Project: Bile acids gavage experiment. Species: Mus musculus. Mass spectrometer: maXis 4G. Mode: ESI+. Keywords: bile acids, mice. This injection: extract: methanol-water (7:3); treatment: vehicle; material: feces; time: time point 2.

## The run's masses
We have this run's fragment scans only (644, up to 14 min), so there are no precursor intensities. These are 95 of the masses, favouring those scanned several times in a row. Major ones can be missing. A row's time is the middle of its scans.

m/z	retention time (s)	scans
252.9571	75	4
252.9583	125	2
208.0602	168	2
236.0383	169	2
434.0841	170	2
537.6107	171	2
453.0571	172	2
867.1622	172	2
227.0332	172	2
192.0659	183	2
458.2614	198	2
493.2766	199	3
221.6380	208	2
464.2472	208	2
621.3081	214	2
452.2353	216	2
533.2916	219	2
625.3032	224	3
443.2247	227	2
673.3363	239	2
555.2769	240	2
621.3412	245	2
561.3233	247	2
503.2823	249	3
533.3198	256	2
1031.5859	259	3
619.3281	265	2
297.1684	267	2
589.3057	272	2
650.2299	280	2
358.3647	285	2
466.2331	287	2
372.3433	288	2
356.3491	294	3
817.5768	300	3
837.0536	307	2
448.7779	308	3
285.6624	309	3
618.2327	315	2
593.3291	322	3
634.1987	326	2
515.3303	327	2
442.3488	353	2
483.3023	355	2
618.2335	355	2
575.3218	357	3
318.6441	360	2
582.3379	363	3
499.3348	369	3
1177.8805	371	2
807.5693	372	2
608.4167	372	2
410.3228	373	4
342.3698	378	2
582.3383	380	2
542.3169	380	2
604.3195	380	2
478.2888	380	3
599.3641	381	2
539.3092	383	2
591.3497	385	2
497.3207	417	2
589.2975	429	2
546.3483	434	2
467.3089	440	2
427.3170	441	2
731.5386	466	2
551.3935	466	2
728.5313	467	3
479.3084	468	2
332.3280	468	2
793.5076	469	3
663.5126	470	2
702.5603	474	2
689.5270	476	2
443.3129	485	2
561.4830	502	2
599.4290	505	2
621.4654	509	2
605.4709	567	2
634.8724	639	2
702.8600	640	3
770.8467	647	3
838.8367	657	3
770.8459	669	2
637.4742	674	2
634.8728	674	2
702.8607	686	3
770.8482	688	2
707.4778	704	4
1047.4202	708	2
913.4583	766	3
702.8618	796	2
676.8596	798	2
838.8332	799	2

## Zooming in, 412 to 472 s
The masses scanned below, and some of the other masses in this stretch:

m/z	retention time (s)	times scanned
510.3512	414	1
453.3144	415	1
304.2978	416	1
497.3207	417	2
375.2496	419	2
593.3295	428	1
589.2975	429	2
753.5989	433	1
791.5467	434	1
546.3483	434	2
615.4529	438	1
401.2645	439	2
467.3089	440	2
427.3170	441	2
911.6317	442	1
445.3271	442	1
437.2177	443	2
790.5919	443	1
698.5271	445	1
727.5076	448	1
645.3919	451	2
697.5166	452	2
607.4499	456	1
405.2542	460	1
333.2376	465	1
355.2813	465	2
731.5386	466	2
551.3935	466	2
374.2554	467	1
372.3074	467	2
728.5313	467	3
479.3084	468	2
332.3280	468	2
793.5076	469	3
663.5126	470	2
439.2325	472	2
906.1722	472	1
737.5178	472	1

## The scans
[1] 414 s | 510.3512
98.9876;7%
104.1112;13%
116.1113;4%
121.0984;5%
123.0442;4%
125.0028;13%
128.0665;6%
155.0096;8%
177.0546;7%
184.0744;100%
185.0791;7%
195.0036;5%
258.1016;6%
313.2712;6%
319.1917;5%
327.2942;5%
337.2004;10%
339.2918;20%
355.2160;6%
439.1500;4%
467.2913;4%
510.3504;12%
Likely formula C25H52NO7P ([M+H]+, ion C25H53NO7P+). Confidence 0.80. Class: Glycerophospholipids.
Peak assignments: 123.0442 C7H7O2+; 155.0096 C3H8O5P+; 177.0546 C10H9O3+; 184.0744 C5H15NO4P+; 339.2918 C21H39O3+; 510.3504 C25H53NO7P+ precursor

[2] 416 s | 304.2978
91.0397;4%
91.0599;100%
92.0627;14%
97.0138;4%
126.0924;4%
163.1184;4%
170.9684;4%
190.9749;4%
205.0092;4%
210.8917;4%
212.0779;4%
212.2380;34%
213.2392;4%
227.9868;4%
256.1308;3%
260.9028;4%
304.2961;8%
Ion formula C21H38N+; adduct and structure open. This scan alone may not settle the call. Some main peaks are unassigned, so the spectrum may be mixed.

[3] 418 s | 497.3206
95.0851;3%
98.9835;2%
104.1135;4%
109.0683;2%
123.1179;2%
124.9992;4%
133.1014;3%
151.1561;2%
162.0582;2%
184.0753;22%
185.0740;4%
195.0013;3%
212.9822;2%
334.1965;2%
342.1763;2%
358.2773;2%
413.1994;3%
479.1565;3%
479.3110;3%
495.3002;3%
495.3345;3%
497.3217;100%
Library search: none. No formula scored well. By mass alone: 133.1014 C10H13+, 123.1179 C9H15+.

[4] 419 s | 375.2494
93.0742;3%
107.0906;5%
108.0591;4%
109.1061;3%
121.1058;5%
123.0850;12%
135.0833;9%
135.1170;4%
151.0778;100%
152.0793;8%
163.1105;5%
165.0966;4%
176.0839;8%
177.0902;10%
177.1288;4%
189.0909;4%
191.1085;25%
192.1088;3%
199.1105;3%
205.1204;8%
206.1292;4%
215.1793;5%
Best ion formula, uncertain: C23H35O4+. This scan alone may not settle the call. Some main peaks are unassigned, so the spectrum may be mixed.

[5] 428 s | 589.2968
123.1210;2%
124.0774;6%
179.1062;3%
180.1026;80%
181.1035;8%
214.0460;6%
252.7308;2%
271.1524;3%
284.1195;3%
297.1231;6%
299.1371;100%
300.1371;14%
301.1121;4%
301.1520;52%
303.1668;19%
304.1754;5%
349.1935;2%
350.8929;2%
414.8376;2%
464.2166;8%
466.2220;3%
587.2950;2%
[M+H]+ of C33H40N4O6; a weak lead is C=CC1=C(C)C(Cc2[nH]c(Cc3[nH]c(C=C4NC(=O)C(C)=C4CC)c(C)c3CCC(=O)O)c(CCC(=O)O)c2C)NC1=O or something close to it. Confidence 0.51. Class: Tetrapyrroles and derivatives.
Peak assignments: 180.1026 C10H14NO2+; 214.0460 C7H8N3O5+; 297.1231 C17H17N2O3+; 301.1520 C12H21N4O5+; 303.1668 C12H23N4O5+; 304.1754 C14H26NO6+; 464.2166 C26H30N3O5+

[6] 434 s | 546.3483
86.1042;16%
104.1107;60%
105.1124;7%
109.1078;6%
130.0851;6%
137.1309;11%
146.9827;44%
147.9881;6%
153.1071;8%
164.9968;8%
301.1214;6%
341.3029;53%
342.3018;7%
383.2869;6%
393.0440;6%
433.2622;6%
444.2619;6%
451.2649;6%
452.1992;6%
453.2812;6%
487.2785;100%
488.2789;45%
Tentatively the lipid LPC 18:0 (C26H54NO7P, [M+Na]+). Confidence 0.50.
Peak assignments: 146.9827 C2H5NaO4P+; 342.3018 C20H40NO3+; 487.2785 C23H45NaO7P+ loss of C3H9N

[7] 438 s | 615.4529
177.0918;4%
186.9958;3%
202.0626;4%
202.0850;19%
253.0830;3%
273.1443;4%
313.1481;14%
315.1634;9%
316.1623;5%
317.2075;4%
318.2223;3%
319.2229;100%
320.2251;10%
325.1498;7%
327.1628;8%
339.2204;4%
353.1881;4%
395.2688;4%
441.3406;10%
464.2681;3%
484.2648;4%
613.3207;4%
Best ion formula, uncertain: C36H64NaO6+. This scan alone may not settle the call. Confidence 0.84.
Peak assignments: 177.0918 C11H13O2+; 317.2075 C18H30NaO3+; 319.2229 C18H32NaO3+

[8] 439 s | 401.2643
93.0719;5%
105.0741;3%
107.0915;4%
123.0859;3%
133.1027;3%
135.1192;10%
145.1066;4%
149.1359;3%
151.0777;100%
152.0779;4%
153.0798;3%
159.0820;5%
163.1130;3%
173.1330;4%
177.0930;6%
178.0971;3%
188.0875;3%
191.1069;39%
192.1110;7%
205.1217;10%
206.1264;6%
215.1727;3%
Best ion formula, uncertain: C25H37O4+. Some main peaks are unassigned, so the spectrum may be mixed.

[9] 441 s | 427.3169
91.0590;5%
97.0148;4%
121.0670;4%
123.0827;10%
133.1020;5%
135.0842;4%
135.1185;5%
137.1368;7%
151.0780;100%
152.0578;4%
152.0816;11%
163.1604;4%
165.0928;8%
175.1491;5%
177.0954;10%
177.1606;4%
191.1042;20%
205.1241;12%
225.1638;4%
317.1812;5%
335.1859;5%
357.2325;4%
Best ion formula, uncertain: C28H43O3+. This scan alone may not settle the call. Some main peaks are unassigned, so the spectrum may be mixed.

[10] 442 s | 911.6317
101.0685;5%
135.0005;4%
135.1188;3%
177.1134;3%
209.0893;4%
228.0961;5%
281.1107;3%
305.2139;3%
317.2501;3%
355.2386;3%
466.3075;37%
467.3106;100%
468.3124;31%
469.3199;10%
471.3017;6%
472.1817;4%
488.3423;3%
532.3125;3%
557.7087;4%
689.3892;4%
Best ion formula, uncertain: C56H88NaO8+. Confidence 0.64.
Peak assignments: 467.3106 C28H44NaO4+; 469.3199 C26H45O7+

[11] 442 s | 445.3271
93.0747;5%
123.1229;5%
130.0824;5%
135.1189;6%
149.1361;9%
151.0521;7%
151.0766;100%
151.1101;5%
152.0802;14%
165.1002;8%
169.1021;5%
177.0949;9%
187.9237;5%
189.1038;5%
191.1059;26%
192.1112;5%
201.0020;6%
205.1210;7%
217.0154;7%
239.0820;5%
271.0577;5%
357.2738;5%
Best ion formula, uncertain: C28H45O4+. This scan alone may not settle the call. Confidence 0.86.
Peak assignments: 151.0766 C9H11O2+; 169.1021 C13H13+; 191.1059 C12H15O2+

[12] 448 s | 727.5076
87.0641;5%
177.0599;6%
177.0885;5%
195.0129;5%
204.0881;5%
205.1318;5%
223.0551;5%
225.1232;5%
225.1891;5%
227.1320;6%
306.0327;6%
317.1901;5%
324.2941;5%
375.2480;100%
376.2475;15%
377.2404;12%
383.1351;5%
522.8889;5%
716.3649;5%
Best ion formula, uncertain: C42H72NaO8+. This scan alone may not settle the call.

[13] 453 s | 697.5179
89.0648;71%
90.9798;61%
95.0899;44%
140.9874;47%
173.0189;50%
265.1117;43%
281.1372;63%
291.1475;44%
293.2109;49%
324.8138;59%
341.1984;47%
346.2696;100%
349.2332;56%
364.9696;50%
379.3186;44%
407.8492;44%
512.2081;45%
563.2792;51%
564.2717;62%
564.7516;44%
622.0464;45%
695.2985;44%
Best ion formula, uncertain: C37H75N2NaO6P+. This ion alone may not settle the call.

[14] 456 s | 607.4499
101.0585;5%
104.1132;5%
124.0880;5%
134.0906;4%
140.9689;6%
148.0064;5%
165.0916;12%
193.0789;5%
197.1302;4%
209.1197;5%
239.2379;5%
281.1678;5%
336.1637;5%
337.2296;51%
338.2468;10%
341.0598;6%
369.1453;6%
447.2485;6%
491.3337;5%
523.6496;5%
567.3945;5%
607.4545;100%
Best ion formula, uncertain: C34H64NaO7+. This scan alone may not settle the call.

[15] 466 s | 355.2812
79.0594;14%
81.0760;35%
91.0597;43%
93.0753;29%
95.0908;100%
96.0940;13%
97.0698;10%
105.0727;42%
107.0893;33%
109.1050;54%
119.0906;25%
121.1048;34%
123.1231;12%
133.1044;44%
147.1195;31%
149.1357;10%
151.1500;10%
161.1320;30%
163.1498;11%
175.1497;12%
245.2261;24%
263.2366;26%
Best ion formula, uncertain: C21H39O4+. This ion alone may not settle the call. Some main peaks are unassigned, so the spectrum may be mixed.

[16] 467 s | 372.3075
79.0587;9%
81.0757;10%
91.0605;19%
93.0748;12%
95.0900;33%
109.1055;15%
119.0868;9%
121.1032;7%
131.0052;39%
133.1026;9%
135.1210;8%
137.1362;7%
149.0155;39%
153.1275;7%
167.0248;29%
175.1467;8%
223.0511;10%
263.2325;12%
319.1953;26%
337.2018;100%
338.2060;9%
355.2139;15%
Ion formula C21H42NO4+; adduct and structure open. Some main peaks are unassigned, so the spectrum may be mixed.

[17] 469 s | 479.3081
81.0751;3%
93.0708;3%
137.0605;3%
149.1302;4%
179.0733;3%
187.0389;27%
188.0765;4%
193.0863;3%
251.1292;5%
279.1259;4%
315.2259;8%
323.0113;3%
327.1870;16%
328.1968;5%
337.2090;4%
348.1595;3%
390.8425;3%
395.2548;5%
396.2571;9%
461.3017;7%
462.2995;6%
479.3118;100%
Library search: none. No formula scored well. Neutral losses: H2O to 461.3017. By mass alone: 93.0708 C7H9+.

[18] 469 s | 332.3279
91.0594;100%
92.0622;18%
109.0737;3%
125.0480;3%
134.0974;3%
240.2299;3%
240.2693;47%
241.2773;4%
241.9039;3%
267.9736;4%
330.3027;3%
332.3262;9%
Ion formula C23H42N+; adduct and structure open. Some main peaks are unassigned, so the spectrum may be mixed.

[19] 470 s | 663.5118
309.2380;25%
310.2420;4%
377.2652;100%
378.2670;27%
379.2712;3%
Best ion formula, uncertain: C38H72NaO7+. Confidence 0.51.
Peak assignments: 377.2652 C21H38NaO4+

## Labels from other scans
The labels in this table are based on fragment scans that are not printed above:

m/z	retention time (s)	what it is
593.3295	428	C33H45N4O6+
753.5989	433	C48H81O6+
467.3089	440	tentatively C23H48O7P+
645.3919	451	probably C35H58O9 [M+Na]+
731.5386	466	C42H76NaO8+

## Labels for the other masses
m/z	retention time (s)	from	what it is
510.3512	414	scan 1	probably C25H52NO7P [M+H]+
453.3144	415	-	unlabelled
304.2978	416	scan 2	probably C21H38N+ (the spectrum may be mixed)
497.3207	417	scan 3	unlabelled
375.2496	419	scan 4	tentatively C23H35O4+ (the spectrum may be mixed)
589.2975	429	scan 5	tentatively C=CC1=C(C)C(Cc2[nH]c(Cc3[nH]c(C=C4NC(=O)C(C)=C4CC)c(C)c3CCC(=O)O)c(CCC(=O)O)c2C)NC1=O or an isomer, C33H40N4O6 [M+H]+
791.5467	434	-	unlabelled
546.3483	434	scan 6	tentatively LPC 18:0, C26H54NO7P [M+Na]+
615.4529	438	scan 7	tentatively C36H64NaO6+
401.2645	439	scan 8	tentatively C25H37O4+ (the spectrum may be mixed)
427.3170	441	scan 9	tentatively C28H43O3+ (the spectrum may be mixed)
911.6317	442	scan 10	tentatively C56H88NaO8+
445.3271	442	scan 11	tentatively C28H45O4+
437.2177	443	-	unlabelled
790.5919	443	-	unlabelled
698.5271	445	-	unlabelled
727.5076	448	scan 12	tentatively C42H72NaO8+
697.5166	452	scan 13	tentatively C37H75N2NaO6P+
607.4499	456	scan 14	tentatively C34H64NaO7+
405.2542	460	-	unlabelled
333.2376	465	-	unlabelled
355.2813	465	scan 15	tentatively C21H39O4+ (the spectrum may be mixed)
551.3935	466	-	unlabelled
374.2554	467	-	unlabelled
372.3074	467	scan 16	probably C21H42NO4+ (the spectrum may be mixed)
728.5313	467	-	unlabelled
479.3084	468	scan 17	unlabelled
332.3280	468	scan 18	probably C23H42N+ (the spectrum may be mixed)
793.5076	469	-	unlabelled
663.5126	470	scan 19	tentatively C38H72NaO7+
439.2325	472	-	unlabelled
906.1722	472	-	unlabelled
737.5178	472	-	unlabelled